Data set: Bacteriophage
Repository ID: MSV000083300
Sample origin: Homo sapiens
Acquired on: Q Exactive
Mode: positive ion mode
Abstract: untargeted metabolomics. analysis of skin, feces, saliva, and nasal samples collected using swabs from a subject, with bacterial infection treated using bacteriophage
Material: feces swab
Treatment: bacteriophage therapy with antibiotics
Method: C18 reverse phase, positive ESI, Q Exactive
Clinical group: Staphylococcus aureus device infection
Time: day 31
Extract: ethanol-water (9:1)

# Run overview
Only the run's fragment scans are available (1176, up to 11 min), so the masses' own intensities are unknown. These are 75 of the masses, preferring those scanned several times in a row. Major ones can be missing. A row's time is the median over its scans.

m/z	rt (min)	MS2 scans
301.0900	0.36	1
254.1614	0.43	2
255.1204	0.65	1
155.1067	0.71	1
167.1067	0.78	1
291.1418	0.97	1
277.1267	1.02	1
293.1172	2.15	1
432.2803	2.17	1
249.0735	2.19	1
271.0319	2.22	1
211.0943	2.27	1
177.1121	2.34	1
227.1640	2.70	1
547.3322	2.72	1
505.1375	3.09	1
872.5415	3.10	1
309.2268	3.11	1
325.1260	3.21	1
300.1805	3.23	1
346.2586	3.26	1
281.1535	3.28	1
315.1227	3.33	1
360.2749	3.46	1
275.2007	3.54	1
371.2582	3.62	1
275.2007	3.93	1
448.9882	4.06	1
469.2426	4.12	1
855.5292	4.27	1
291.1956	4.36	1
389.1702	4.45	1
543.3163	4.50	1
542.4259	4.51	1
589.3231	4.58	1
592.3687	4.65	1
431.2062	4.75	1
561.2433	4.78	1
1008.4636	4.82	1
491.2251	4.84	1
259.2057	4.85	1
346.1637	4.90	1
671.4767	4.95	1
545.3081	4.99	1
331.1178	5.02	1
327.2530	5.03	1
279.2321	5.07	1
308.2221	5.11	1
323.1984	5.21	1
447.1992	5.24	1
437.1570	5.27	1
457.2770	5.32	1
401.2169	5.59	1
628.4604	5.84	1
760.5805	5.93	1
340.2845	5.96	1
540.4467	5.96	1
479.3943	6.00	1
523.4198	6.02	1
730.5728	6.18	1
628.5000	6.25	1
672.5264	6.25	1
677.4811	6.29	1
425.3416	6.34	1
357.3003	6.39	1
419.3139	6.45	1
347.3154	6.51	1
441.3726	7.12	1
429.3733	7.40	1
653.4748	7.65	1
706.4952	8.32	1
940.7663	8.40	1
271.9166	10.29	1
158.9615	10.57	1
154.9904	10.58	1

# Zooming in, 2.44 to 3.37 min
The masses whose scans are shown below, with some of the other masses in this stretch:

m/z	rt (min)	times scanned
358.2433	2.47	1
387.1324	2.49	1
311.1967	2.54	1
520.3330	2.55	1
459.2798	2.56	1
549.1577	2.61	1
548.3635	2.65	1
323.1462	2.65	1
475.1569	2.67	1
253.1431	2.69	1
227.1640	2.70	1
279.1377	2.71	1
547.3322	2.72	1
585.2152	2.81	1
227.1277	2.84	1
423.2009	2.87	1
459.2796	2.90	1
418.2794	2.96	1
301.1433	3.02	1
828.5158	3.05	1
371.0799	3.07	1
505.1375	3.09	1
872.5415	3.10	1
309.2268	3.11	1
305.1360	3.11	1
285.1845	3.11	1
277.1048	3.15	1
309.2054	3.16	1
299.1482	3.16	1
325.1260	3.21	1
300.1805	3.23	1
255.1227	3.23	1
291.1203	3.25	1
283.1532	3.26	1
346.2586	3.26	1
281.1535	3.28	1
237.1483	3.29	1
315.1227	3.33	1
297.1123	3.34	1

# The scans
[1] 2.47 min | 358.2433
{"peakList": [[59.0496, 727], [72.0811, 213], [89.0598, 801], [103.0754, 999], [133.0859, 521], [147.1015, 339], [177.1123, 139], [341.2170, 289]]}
Ion formula C15H36NO8+; adduct and structure open.
Peak assignments:
  341.2170 C15H33O8+ (NH3 lost)
  177.1123 C8H17O4+
  147.1015 C7H15O3+
  133.0859 C6H13O3+
  103.0754 C5H11O2+
  89.0598 C4H9O2+
  59.0496 C3H7O+

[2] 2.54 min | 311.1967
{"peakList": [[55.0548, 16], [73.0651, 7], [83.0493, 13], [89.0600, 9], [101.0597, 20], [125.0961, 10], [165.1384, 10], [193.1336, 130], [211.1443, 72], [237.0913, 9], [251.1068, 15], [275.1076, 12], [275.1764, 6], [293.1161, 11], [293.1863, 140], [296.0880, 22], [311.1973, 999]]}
Ion formula probably C16H27N2O4+.
Peak assignments:
  311.1973 C16H27N2O4+ (precursor)
  293.1863 C16H25N2O3+ (H2O lost)
  275.1764 C16H23N2O2+ (2 H2O lost)
  211.1443 C11H19N2O2+
  193.1336 C11H17N2O+
  165.1384 C10H17N2+
  125.0961 C8H13O+
  101.0597 C5H9O2+
  83.0493 C5H7O+
  73.0651 C4H9O+
  55.0548 C4H7+

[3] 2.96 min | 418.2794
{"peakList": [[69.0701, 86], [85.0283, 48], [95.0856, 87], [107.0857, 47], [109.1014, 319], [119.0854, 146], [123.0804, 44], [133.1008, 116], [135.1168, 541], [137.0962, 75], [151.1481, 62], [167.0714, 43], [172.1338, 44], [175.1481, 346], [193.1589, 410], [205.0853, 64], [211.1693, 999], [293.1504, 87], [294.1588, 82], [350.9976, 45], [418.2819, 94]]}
Ion C21H40NO7+, likely [M+NH4]+ of C21H36O7; structure open.
Peak assignments:
  418.2819 C21H40NO7+ (precursor)
  211.1693 C13H23O2+
  205.0853 C12H13O3+
  193.1589 C13H21O+
  175.1481 C13H19+
  172.1338 C9H18NO2+
  151.1481 C11H19+
  137.0962 C9H13O+
  135.1168 C10H15+
  133.1008 C10H13+
  123.0804 C8H11O+
  119.0854 C9H11+
  109.1014 C8H13+
  107.0857 C8H11+
  95.0856 C7H11+
  85.0283 C4H5O2+
  69.0701 C5H9+

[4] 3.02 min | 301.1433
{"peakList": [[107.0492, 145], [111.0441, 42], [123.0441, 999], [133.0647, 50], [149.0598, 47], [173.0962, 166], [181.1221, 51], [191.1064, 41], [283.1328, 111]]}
Ion formula C18H21O4+; adduct and structure open.
Peak assignments:
  283.1328 C18H19O3+ (H2O lost)
  191.1064 C12H15O2+
  181.1221 C11H17O2+
  173.0962 C12H13O+
  149.0598 C9H9O2+
  133.0647 C9H9O+
  123.0441 C7H7O2+
  111.0441 C6H7O2+
  107.0492 C7H7O+
Chance of each structure:
  Oc1cccc(CC2COCC2Cc2cc(O)cc(O)c2)c1 as [M+H]+ (in silico) (0.05)
  4-Hydroxyenterodiol, OCC(Cc1cccc(O)c1)C(CO)Cc1ccc(O)c(O)c1 as [M+H-H2O]+ (0.05)
  none of these (0.90)

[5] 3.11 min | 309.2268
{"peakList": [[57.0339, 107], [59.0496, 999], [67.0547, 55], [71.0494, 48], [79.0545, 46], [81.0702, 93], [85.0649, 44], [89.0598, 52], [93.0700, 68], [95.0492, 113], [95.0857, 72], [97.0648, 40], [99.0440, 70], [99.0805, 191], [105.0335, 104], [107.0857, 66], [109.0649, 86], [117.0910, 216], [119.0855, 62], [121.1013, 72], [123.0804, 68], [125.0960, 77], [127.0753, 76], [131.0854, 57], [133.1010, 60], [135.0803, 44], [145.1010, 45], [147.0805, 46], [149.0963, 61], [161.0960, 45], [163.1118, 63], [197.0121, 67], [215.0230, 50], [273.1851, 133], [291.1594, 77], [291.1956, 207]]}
Ion C15H33O6+, likely [M+H]+ of C15H32O6; structure open.
Peak assignments:
  163.1118 C11H15O+
  161.0960 C11H13O+
  149.0963 C10H13O+
  147.0805 C10H11O+
  145.1010 C11H13+
  135.0803 C9H11O+
  133.1010 C10H13+
  131.0854 C10H11+
  127.0753 C7H11O2+
  125.0960 C8H13O+
  123.0804 C8H11O+
  121.1013 C9H13+
  119.0855 C9H11+
  117.0910 C6H13O2+
  109.0649 C7H9O+
  107.0857 C8H11+
  105.0335 C7H5O+
  99.0805 C6H11O+
  99.0440 C5H7O2+
  97.0648 C6H9O+
  95.0857 C7H11+
  95.0492 C6H7O+
  93.0700 C7H9+
  89.0598 C4H9O2+
  85.0649 C5H9O+
  81.0702 C6H9+
  79.0545 C6H7+
  71.0494 C4H7O+
  67.0547 C5H7+
  59.0496 C3H7O+
  57.0339 C3H5O+
Chance of each structure for C15H32O6 [M+H]+:
  PPG (5), CC(O)COC(C)COC(C)COC(C)COC(C)CO (0.25)
  OCCCOCCCOCCCOCCCOCCCO (0.05)
  none of these (0.70)

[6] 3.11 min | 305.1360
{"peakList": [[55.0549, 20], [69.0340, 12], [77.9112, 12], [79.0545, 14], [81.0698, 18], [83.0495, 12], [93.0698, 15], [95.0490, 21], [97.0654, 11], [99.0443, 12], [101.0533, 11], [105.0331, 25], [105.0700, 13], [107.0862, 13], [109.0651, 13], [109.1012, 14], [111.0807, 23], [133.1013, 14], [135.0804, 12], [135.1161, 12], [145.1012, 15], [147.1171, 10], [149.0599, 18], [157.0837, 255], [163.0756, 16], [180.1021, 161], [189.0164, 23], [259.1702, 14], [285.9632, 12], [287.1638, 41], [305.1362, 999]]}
Ion formula probably C15H22NaO5+.
Peak assignments:
  305.1362 C15H22NaO5+ (precursor)
  189.0164 C8H6NaO4+
  163.0756 C10H11O2+
  157.0837 C6H14NaO3+
  149.0599 C9H9O2+
  147.1171 C11H15+
  145.1012 C11H13+
  135.1161 C10H15+
  135.0804 C9H11O+
  133.1013 C10H13+
  111.0807 C7H11O+
  109.1012 C8H13+
  109.0651 C7H9O+
  107.0862 C8H11+
  105.0700 C8H9+
  105.0331 C7H5O+
  99.0443 C5H7O2+
  97.0654 C6H9O+
  95.0490 C6H7O+
  93.0698 C7H9+
  83.0495 C5H7O+
  81.0698 C6H9+
  79.0545 C6H7+
  69.0340 C4H5O+
  55.0549 C4H7+

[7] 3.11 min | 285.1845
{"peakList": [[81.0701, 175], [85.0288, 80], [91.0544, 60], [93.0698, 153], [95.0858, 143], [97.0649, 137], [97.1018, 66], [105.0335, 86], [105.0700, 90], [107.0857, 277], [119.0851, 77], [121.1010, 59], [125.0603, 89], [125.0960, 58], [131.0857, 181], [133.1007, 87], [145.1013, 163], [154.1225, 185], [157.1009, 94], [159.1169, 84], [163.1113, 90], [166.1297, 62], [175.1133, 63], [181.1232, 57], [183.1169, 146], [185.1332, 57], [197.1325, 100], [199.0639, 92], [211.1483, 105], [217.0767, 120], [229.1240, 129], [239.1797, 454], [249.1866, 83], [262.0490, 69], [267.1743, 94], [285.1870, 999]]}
Mass differences fit H2O to 267.1743, CH2O2 to 239.1797. Low-mass fragments fit 159.1169 C12H15+, 157.1009 C12H13+, 145.1013 C11H13+, 133.1007 C10H13+, 131.0857 C10H11+, 125.0960 C8H13O+, 125.0603 C7H9O2+, 121.1010 C9H13+, 119.0851 C9H11+, 107.0857 C8H11+, 105.0700 C8H9+, 97.1018 C7H13+, 97.0649 C6H9O+, 95.0858 C7H11+, 93.0698 C7H9+, 91.0544 C7H7+, 85.0288 C4H5O2+, 81.0701 C6H9+.

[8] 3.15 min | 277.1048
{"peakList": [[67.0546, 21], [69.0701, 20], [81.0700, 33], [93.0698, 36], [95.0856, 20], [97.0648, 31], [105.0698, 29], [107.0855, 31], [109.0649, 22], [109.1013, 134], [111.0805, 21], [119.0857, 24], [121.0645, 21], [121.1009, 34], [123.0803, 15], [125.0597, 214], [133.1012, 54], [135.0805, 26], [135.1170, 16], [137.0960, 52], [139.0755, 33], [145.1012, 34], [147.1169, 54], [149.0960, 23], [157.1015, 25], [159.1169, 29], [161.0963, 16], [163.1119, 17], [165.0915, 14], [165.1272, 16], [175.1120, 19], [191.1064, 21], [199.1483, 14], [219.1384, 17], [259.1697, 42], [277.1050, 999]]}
Ion C13H18NaO5+, likely [M+Na]+ of C13H18O5; structure open.
Peak assignments:
  277.1050 C13H18NaO5+ (precursor)
  191.1064 C12H15O2+ (CH3NaO3 lost)
  175.1120 C12H15O+
  165.1272 C11H17O+
  165.0915 C10H13O2+
  163.1119 C11H15O+
  161.0963 C11H13O+
  159.1169 C12H15+
  157.1015 C12H13+
  149.0960 C10H13O+
  147.1169 C11H15+
  145.1012 C11H13+
  139.0755 C8H11O2+
  137.0960 C9H13O+
  135.1170 C10H15+
  135.0805 C9H11O+
  133.1012 C10H13+
  125.0597 C7H9O2+
  123.0803 C8H11O+
  121.1009 C9H13+
  121.0645 C8H9O+
  119.0857 C9H11+
  111.0805 C7H11O+
  109.1013 C8H13+
  109.0649 C7H9O+
  107.0855 C8H11+
  105.0698 C8H9+
  97.0648 C6H9O+
  95.0856 C7H11+
  93.0698 C7H9+
  81.0700 C6H9+
  69.0701 C5H9+
  67.0546 C5H7+

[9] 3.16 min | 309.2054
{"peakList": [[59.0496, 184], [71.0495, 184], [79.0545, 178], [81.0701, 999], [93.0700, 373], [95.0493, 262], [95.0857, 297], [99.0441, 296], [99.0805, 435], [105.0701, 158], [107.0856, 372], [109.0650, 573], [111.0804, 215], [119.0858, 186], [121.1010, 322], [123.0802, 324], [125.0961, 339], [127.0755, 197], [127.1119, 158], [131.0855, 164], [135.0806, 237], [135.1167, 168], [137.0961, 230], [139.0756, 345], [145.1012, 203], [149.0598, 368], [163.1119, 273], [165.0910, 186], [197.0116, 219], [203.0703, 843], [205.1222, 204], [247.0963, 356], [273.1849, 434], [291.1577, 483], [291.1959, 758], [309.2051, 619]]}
Ion formula probably C18H29O4+.
Peak assignments:
  309.2051 C18H29O4+ (precursor)
  291.1959 C18H27O3+ (H2O lost)
  273.1849 C18H25O2+ (2 H2O lost)
  205.1222 C13H17O2+
  165.0910 C10H13O2+
  163.1119 C11H15O+
  149.0598 C9H9O2+
  145.1012 C11H13+
  139.0756 C8H11O2+
  137.0961 C9H13O+
  135.1167 C10H15+
  135.0806 C9H11O+
  131.0855 C10H11+
  127.1119 C8H15O+
  127.0755 C7H11O2+
  125.0961 C8H13O+
  123.0802 C8H11O+
  121.1010 C9H13+
  119.0858 C9H11+
  111.0804 C7H11O+
  109.0650 C7H9O+
  107.0856 C8H11+
  105.0701 C8H9+
  99.0805 C6H11O+
  99.0441 C5H7O2+
  95.0857 C7H11+
  95.0493 C6H7O+
  93.0700 C7H9+
  81.0701 C6H9+
  79.0545 C6H7+
  71.0495 C4H7O+
  59.0496 C3H7O+

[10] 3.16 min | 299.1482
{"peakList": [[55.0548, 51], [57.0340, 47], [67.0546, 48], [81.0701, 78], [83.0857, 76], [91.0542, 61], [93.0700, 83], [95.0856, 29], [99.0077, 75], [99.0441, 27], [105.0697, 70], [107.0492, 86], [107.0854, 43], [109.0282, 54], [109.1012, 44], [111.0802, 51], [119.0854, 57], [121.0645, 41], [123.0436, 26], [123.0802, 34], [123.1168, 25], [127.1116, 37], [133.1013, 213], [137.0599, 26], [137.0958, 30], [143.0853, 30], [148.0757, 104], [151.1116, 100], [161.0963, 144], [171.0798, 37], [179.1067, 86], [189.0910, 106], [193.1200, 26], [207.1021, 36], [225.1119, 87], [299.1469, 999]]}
Mass differences fit C6H10O5 to 137.0958, C6H8O6 to 123.1168, C6H12O6 to 119.0854. Low-mass fragments fit 151.1116 C10H15O+, 143.0853 C11H11+, 137.0958 C9H13O+, 137.0599 C8H9O2+, 133.1013 C10H13+, 127.1116 C8H15O+, 123.1168 C9H15+, 123.0802 C8H11O+, 121.0645 C8H9O+, 119.0854 C9H11+, 111.0802 C7H11O+, 109.1012 C8H13+, 109.0282 C6H5O2+, 107.0854 C8H11+, 107.0492 C7H7O+, 105.0697 C8H9+, 99.0441 C5H7O2+, 99.0077 C4H3O3+, 95.0856 C7H11+, 93.0700 C7H9+, 91.0542 C7H7+, 83.0857 C6H11+, 81.0701 C6H9+, 67.0546 C5H7+, 57.0340 C3H5O+, 55.0548 C4H7+. Commonly read as 91.0542 (benzyl or tropylium), though other structures fit. Formula candidates: C15H23O6+, score 0.38.

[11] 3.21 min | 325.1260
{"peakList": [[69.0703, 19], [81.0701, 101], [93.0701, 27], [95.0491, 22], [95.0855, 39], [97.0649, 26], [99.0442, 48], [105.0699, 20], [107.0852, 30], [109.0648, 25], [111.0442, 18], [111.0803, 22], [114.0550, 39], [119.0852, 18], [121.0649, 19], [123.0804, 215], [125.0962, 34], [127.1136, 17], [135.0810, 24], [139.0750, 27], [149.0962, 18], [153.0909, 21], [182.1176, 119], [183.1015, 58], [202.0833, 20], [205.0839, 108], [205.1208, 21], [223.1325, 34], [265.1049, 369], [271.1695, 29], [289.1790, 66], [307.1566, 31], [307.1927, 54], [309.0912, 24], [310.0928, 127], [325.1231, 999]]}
Mass differences fit C2H4O2 to 265.1049. Low-mass fragments fit 135.0810 C9H11O+, 125.0962 C8H13O+, 123.0804 C8H11O+, 121.0649 C8H9O+, 114.0550 C5H8NO2+, 111.0803 C7H11O+, 109.0648 C7H9O+, 107.0852 C8H11+, 105.0699 C8H9+, 99.0442 C5H7O2+, 97.0649 C6H9O+, 95.0855 C7H11+, 95.0491 C6H7O+, 93.0701 C7H9+, 81.0701 C6H9+, 69.0703 C5H9+.

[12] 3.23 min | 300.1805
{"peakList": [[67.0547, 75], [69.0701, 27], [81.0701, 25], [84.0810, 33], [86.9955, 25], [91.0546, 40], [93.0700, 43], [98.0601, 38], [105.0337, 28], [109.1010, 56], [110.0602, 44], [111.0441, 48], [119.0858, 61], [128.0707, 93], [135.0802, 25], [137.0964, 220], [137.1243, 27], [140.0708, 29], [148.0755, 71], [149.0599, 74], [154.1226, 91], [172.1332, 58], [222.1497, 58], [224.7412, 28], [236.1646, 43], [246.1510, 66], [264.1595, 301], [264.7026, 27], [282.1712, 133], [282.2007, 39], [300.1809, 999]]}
Ion formula C15H26NO5+; adduct and structure open.
Peak assignments:
  300.1809 C15H26NO5+ (precursor)
  282.1712 C15H24NO4+ (H2O lost)
  264.1595 C15H22NO3+ (2 H2O lost)
  236.1646 C14H22NO2+ (CH2O2 + H2O lost)
  222.1497 C13H20NO2+ (C2H6O3 lost)
  172.1332 C9H18NO2+
  154.1226 C9H16NO+
  149.0599 C9H9O2+
  148.0755 C9H10NO+
  140.0708 C7H10NO2+
  137.0964 C9H13O+
  135.0802 C9H11O+
  128.0707 C6H10NO2+
  119.0858 C9H11+
  111.0441 C6H7O2+
  110.0602 C6H8NO+
  109.1010 C8H13+
  105.0337 C7H5O+
  98.0601 C5H8NO+
  93.0700 C7H9+
  91.0546 C7H7+
  84.0810 C5H10N+
  81.0701 C6H9+
  69.0701 C5H9+
  67.0547 C5H7+

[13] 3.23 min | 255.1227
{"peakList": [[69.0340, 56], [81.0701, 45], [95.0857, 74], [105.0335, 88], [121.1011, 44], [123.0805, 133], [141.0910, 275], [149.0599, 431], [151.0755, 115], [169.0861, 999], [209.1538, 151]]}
Ion C13H19O5+, likely [M+H]+ of C13H18O5; structure open.
Peak assignments:
  169.0861 C9H13O3+ (C4H6O2 lost)
  151.0755 C9H11O2+
  149.0599 C9H9O2+
  141.0910 C8H13O2+
  123.0805 C8H11O+
  121.1011 C9H13+
  105.0335 C7H5O+
  95.0857 C7H11+
  81.0701 C6H9+
  69.0340 C4H5O+

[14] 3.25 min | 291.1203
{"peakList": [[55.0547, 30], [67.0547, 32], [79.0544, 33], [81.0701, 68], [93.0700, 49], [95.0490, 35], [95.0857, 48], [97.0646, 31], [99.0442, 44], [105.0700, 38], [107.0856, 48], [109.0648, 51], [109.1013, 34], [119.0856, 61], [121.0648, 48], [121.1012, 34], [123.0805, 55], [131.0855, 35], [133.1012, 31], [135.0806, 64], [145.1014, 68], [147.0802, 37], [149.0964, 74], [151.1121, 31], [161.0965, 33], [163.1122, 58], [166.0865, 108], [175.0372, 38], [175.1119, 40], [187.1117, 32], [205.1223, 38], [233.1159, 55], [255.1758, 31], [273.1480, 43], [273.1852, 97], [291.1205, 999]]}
Ion formula probably C14H20NaO5+.
Peak assignments:
  291.1205 C14H20NaO5+ (precursor)
  233.1159 C12H18NaO3+ (C2H2O2 lost)
  205.1223 C13H17O2+ (CH3NaO3 lost)
  187.1117 C13H15O+
  175.1119 C12H15O+
  175.0372 C8H8NaO3+
  163.1122 C11H15O+
  161.0965 C11H13O+
  151.1121 C10H15O+
  149.0964 C10H13O+
  147.0802 C10H11O+
  145.1014 C11H13+
  135.0806 C9H11O+
  133.1012 C10H13+
  131.0855 C10H11+
  123.0805 C8H11O+
  121.1012 C9H13+
  121.0648 C8H9O+
  119.0856 C9H11+
  109.1013 C8H13+
  109.0648 C7H9O+
  107.0856 C8H11+
  105.0700 C8H9+
  99.0442 C5H7O2+
  97.0646 C6H9O+
  95.0857 C7H11+
  95.0490 C6H7O+
  93.0700 C7H9+
  81.0701 C6H9+
  79.0544 C6H7+
  67.0547 C5H7+
  55.0547 C4H7+

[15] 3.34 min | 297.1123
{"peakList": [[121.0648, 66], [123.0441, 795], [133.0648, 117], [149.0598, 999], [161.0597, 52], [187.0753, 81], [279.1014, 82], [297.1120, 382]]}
Ion formula C18H17O4+; adduct and structure open.
Peak assignments:
  297.1120 C18H17O4+ (precursor)
  279.1014 C18H15O3+ (H2O lost)
  187.0753 C12H11O2+
  161.0597 C10H9O2+
  149.0598 C9H9O2+
  133.0648 C9H9O+
  123.0441 C7H7O2+
  121.0648 C8H9O+

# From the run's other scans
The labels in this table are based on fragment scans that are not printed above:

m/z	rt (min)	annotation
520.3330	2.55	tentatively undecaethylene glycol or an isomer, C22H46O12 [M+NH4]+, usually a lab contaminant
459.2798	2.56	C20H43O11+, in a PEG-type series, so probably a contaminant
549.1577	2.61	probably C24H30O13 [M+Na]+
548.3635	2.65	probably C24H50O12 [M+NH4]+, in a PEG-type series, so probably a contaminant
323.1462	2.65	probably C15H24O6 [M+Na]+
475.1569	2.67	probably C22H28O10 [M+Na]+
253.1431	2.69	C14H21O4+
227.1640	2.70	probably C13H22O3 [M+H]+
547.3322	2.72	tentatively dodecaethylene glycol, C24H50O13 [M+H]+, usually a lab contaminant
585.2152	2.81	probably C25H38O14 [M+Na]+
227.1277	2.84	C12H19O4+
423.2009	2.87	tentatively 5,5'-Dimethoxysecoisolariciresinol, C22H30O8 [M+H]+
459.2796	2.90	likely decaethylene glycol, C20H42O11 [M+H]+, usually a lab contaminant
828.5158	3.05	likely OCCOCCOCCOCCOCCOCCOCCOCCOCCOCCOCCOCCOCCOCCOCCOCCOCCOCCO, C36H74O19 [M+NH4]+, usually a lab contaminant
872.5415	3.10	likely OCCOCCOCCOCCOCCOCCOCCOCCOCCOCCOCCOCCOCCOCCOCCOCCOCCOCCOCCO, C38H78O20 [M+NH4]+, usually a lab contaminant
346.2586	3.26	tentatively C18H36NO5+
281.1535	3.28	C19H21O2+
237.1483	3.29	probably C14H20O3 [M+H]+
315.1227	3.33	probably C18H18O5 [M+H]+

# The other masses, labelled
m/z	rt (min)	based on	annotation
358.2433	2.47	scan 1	C15H36NO8+
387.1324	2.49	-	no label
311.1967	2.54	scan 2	tentatively C16H27N2O4+
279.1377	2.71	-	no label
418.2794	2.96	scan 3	probably C21H36O7 [M+NH4]+
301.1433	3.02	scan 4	C18H21O4+
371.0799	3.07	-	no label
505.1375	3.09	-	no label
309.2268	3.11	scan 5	probably C15H32O6 [M+H]+
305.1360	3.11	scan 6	tentatively C15H22NaO5+
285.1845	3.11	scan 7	no label
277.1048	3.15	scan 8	probably C13H18O5 [M+Na]+
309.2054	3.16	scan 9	tentatively C18H29O4+
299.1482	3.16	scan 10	no label
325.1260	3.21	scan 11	no label
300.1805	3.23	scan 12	C15H26NO5+
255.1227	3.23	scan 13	probably C13H18O5 [M+H]+
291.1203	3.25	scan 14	tentatively C14H20NaO5+
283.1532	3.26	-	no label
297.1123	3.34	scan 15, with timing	probably [M+H-H2O]+ of the molecule that gives 315.1227 (C18H18O5)

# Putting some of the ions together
- At 3.33 min, 2 masses probably come from one molecule, C18H18O5: 315.1227 [M+H]+ and 297.1123 [M+H-H2O]+.